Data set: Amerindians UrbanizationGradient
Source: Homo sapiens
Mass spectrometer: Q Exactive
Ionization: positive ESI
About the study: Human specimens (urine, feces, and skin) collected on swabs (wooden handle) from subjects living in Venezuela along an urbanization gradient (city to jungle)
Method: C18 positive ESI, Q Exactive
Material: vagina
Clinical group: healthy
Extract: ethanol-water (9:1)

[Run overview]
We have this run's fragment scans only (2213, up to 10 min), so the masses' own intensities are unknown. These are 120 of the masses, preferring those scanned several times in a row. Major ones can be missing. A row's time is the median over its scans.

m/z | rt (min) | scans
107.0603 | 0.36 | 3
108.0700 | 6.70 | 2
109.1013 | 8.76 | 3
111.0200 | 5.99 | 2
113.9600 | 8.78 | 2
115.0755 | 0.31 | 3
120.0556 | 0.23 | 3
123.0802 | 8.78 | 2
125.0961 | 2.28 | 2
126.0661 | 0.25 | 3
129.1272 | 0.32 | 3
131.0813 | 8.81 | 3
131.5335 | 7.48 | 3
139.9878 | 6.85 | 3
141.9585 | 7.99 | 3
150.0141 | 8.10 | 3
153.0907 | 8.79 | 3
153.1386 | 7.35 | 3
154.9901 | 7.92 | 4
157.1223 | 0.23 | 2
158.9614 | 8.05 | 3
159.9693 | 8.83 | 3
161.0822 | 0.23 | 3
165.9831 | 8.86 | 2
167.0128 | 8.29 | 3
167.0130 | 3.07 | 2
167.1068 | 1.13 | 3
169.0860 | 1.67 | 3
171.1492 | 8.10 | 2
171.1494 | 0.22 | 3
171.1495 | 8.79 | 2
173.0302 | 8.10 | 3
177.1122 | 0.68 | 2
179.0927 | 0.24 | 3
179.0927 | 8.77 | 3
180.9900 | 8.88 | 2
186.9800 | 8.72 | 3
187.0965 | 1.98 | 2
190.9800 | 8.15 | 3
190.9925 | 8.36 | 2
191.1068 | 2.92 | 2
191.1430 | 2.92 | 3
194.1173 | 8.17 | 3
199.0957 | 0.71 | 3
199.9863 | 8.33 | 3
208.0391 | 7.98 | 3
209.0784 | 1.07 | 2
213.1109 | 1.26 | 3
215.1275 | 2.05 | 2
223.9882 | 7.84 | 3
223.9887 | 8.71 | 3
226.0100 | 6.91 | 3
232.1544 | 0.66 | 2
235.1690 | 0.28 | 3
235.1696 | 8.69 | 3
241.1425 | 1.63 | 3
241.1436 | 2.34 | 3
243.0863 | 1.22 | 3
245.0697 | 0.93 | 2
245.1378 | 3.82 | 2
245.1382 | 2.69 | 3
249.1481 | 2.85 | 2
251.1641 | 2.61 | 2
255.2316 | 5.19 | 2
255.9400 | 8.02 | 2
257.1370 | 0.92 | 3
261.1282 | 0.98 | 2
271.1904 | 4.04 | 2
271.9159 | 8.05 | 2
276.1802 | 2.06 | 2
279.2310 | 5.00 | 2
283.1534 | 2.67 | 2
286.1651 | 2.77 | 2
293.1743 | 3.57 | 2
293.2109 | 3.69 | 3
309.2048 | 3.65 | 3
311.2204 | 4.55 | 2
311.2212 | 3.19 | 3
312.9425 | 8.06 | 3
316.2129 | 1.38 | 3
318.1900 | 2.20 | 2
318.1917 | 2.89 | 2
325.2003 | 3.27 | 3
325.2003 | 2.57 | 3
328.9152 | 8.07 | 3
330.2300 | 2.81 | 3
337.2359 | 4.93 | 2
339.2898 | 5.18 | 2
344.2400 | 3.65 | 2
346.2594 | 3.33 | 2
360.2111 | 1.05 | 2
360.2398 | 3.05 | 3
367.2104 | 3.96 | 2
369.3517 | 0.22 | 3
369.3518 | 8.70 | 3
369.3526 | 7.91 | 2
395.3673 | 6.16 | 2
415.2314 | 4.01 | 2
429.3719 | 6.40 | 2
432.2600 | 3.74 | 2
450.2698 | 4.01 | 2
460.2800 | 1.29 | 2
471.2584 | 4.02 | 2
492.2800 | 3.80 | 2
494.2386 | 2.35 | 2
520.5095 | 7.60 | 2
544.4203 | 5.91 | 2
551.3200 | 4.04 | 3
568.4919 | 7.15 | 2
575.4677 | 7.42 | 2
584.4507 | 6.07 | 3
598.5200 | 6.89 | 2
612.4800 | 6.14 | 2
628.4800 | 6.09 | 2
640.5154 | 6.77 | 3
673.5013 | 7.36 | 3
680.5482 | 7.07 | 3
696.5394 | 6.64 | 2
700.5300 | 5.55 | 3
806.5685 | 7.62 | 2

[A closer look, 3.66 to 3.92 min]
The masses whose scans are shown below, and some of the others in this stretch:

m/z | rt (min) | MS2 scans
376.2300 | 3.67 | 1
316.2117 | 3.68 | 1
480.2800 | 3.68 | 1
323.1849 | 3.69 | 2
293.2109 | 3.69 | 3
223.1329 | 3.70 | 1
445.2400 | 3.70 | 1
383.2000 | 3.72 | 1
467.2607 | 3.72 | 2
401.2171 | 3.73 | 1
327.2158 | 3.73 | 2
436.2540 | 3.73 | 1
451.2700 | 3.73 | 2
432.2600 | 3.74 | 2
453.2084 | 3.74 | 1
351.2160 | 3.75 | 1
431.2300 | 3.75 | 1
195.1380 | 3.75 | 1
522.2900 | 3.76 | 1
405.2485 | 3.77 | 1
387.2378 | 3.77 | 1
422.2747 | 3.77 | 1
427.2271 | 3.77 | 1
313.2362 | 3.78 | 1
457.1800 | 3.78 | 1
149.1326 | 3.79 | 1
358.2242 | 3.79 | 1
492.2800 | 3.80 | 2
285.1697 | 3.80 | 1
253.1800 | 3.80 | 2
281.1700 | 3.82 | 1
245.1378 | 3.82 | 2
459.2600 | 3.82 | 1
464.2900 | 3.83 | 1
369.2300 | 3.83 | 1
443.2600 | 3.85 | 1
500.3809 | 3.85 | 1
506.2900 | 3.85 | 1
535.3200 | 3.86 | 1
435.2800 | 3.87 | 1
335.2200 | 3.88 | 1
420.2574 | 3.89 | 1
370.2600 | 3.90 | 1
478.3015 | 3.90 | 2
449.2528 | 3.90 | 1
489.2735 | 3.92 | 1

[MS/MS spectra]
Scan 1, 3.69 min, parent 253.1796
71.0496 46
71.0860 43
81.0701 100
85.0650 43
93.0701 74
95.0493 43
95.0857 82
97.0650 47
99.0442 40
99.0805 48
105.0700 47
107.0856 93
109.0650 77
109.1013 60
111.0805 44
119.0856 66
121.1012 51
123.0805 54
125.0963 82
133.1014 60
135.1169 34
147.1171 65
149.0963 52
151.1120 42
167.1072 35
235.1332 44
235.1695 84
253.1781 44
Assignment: The ion is C15H25O3+. Estimated probability 1.00.

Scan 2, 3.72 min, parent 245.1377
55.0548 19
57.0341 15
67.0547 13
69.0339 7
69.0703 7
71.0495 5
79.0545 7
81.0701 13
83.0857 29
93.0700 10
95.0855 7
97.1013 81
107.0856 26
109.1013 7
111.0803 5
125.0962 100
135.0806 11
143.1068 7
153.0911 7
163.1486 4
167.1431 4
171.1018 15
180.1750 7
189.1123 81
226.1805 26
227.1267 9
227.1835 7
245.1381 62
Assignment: Level 3: related to the [M+H]+ ion of Diethyl 2-methyl-3-oxosuccinate, CCOC(=O)C(=O)C(C)C(=O)OCC, with +C3H6 (+42.0470 Da). That gives C12H20O5 ([M+H]+). The formula is firmer than the structure.

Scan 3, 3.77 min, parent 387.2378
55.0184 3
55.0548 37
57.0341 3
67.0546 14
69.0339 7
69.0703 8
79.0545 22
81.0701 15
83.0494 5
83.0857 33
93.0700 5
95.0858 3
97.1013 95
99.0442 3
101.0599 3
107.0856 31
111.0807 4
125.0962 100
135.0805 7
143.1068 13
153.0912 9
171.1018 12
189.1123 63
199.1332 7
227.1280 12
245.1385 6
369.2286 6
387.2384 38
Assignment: Assigned product ions: 189.1123 C9H17O4+, 97.1013 C7H13+, 55.0548 C4H7+. The ion is C20H35O7+. Estimated probability 1.00.

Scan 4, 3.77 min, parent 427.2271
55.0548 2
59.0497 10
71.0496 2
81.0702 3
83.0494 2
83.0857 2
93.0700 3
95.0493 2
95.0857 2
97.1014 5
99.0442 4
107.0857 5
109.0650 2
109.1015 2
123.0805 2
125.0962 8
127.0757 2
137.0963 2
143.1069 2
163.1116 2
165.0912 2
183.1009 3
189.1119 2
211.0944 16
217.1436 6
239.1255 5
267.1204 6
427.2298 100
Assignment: Ion formula probably C20H36NaO8+.

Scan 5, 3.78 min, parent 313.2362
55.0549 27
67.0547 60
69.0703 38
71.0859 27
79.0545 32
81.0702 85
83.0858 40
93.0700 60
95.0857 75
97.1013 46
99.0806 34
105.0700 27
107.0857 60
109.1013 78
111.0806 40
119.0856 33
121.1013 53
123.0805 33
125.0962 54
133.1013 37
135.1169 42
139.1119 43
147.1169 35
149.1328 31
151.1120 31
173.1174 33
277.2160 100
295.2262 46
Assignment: Assigned product ions: 277.2160 C18H29O2+, 81.0702 C6H9+. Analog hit: FA 18:2;O | [M+H]+ | delta +15.9949 | +O. Formula C18H32O4, [M+H]+. Reads as an extra oxygen (hydroxylated or oxidized form). The scaffold is a hypothesis.

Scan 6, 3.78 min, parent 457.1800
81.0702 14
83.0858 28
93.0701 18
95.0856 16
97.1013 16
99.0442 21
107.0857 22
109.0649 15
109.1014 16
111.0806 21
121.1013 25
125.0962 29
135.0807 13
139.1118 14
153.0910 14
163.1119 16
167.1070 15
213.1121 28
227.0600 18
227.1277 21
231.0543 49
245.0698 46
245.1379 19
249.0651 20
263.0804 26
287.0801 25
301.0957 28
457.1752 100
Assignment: By mass alone: 107.0857 C8H11+, 97.1013 C7H13+, 95.0856 C7H11+, 93.0701 C7H9+, 83.0858 C6H11+. Ranked ion formulas (unconfirmed): C24H29N2O5S+, score 0.11. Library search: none.

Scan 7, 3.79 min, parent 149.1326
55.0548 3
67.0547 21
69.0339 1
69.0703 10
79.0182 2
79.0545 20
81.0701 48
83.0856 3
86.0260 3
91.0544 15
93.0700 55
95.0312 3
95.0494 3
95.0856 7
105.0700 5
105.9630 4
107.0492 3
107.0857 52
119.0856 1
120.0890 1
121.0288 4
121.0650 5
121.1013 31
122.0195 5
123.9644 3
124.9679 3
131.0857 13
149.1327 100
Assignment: The ion is C11H17+. Estimated probability 1.00.

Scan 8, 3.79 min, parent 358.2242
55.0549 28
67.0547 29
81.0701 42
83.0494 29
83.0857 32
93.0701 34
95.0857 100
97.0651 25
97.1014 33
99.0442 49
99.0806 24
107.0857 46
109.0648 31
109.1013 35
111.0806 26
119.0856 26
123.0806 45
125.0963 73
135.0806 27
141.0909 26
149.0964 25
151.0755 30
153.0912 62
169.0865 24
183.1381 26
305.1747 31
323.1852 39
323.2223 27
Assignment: Fragment formulas: 153.0912 C9H13O2+, 99.0442 C5H7O2+, 95.0857 C7H11+. The ion is C18H32NO6+. Estimated probability 0.97.

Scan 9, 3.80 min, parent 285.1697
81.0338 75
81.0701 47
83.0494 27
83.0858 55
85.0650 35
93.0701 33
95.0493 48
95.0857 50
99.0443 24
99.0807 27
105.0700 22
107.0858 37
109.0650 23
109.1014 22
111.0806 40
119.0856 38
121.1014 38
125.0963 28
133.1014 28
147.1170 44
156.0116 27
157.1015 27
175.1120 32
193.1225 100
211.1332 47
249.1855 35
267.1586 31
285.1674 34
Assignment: Assigned product ions: 193.1225 C12H17O2+, 95.0857 C7H11+, 83.0858 C6H11+, 81.0338 C5H5O+. The ion is C15H25O5+. Estimated probability 1.00.
Candidates for C15H24O5 [M+H]+, with the chance of each: 0.11 O=C(CCCCCCCc1ccco1)OCC(O)CO (in silico); 0.10 CCC=CCC1C(=O)CCC1CC(=O)OCC(O)CO; 0.79 other

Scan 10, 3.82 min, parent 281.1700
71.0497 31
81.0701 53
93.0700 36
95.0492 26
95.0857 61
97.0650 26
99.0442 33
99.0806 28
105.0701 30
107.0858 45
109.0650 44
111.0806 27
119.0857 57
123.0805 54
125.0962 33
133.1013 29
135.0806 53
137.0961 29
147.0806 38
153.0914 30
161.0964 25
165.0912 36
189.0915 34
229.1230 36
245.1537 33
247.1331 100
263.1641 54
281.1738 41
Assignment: Ion formula probably C14H26NaO4+. This scan alone may not settle the call. Estimated probability 0.74.
Candidates for C14H26O4 [M+Na]+, with the chance of each: 0.11 Tetradecanedioic acid, O=C(O)CCCCCCCCCCCCC(=O)O; 0.89 other

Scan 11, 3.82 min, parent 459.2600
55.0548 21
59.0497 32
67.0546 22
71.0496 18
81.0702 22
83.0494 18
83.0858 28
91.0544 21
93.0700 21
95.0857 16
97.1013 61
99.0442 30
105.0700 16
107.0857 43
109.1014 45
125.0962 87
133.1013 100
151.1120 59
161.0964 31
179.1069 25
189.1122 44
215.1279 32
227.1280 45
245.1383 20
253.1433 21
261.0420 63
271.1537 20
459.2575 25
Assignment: Ion formula probably C23H39O9+. Estimated probability 0.83.

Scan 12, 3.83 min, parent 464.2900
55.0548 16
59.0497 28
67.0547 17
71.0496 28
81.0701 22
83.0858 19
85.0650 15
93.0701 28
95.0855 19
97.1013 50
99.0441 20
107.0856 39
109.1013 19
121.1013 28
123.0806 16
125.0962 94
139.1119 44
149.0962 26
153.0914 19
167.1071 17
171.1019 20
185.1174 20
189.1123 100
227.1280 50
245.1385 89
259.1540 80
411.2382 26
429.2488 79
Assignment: By mass alone: 107.0856 C8H11+, 97.1013 C7H13+, 93.0701 C7H9+, 81.0701 C6H9+, 59.0497 C3H7O+. Formula: undetermined. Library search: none.

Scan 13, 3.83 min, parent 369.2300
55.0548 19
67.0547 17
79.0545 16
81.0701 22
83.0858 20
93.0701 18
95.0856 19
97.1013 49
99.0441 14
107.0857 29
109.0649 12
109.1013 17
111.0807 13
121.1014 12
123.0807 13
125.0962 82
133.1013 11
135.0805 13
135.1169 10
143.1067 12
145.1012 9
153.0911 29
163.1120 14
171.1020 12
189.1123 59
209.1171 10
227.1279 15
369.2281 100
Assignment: The ion is C20H33O6+. Estimated probability 1.00.

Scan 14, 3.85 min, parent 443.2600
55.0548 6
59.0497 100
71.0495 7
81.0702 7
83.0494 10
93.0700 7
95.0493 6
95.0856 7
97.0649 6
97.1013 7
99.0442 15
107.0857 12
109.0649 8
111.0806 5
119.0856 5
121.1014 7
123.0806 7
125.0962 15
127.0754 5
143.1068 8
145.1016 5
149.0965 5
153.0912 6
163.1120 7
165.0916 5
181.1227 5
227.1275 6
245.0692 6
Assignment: By mass alone: 107.0857 C8H11+, 95.0856 C7H11+, 93.0700 C7H9+, 81.0702 C6H9+, 59.0497 C3H7O+. Ranked ion formulas (unconfirmed): C30H35O3+, score 0.19. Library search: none.

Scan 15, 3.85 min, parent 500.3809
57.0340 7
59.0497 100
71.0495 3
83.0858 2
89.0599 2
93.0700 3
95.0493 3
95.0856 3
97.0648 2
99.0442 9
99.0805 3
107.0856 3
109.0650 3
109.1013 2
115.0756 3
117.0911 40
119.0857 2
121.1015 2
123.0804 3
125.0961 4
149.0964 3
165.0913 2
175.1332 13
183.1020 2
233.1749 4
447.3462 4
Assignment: [M+NH4]+ of C24H50O9; best candidate, uncertain: PPG (8), CC(O)COC(C)COC(C)COC(C)COC(C)COC(C)COC(C)COC(C)CO. Estimated probability 0.59.
Candidates for C24H50O9 [M+NH4]+, with the chance of each: 0.59 PPG (8), CC(O)COC(C)COC(C)COC(C)COC(C)COC(C)COC(C)COC(C)CO; 0.08 CC(O)COC(C)COC(C)COC(C)COCC(C)OCC(C)OCC(C)OCC(C)O; 0.33 other

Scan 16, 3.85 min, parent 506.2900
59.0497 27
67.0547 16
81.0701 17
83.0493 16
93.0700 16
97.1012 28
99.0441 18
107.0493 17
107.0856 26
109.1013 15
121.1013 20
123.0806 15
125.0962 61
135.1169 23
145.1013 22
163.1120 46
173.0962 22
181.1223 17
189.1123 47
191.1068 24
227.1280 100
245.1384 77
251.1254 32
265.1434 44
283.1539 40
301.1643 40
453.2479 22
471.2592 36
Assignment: By mass alone: 145.1013 C11H13+, 135.1169 C10H15+, 107.0856 C8H11+, 97.1012 C7H13+, 59.0497 C3H7O+. Formula: undetermined. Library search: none.

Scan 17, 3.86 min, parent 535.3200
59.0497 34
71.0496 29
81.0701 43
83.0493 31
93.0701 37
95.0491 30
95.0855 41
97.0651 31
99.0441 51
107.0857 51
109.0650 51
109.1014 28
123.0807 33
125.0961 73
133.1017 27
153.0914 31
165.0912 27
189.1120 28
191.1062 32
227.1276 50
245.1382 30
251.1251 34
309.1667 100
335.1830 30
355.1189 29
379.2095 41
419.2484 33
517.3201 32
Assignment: By mass alone: 107.0857 C8H11+, 95.0855 C7H11+, 93.0701 C7H9+, 81.0701 C6H9+, 59.0497 C3H7O+. Formula: undetermined. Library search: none.

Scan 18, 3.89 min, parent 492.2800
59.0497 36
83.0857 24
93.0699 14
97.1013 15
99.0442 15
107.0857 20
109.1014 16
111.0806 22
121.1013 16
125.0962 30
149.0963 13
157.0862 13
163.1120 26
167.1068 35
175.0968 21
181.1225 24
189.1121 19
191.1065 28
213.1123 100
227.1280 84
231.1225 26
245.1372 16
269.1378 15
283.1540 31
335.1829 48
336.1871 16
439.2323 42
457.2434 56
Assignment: Losses from the precursor: H2O + NH3 to 457.2434. Ion formula probably C23H42NO10+.

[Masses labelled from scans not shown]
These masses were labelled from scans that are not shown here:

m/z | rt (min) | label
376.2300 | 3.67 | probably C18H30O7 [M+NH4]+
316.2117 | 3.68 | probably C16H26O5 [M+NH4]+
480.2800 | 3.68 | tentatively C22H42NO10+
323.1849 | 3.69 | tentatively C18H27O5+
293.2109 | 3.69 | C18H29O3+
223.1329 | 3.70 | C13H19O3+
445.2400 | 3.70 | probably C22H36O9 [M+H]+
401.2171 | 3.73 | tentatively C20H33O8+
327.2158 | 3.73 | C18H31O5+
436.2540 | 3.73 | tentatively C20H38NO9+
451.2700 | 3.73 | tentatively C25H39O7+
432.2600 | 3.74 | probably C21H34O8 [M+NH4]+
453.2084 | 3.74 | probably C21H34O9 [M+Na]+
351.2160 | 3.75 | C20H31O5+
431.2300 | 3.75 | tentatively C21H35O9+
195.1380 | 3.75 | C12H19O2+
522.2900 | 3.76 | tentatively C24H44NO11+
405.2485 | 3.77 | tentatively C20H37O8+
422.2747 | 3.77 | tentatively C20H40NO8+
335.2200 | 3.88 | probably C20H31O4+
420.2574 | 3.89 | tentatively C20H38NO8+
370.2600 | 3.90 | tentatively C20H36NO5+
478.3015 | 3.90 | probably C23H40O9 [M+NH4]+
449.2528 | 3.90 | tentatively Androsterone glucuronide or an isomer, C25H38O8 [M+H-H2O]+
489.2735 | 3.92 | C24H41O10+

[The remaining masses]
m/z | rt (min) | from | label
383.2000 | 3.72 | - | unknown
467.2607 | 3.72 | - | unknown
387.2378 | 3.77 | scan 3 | C20H35O7+
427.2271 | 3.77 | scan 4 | tentatively C20H36NaO8+
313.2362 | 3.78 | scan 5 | probably C18H32O4 [M+H]+
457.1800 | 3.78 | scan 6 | unknown
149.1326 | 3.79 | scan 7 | C11H17+
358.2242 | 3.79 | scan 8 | C18H32NO6+
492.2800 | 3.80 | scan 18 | tentatively C23H42NO10+
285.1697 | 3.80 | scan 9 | C15H25O5+
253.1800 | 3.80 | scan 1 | C15H25O3+
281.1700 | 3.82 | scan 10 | tentatively C14H26NaO4+
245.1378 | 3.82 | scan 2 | probably C12H20O5 [M+H]+
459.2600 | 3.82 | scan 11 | tentatively C23H39O9+
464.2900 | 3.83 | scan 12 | unknown
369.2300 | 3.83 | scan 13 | C20H33O6+
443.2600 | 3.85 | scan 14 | unknown
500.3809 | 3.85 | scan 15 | tentatively PPG (8), C24H50O9 [M+NH4]+, usually a lab contaminant
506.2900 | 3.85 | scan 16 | unknown
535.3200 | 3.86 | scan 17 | unknown
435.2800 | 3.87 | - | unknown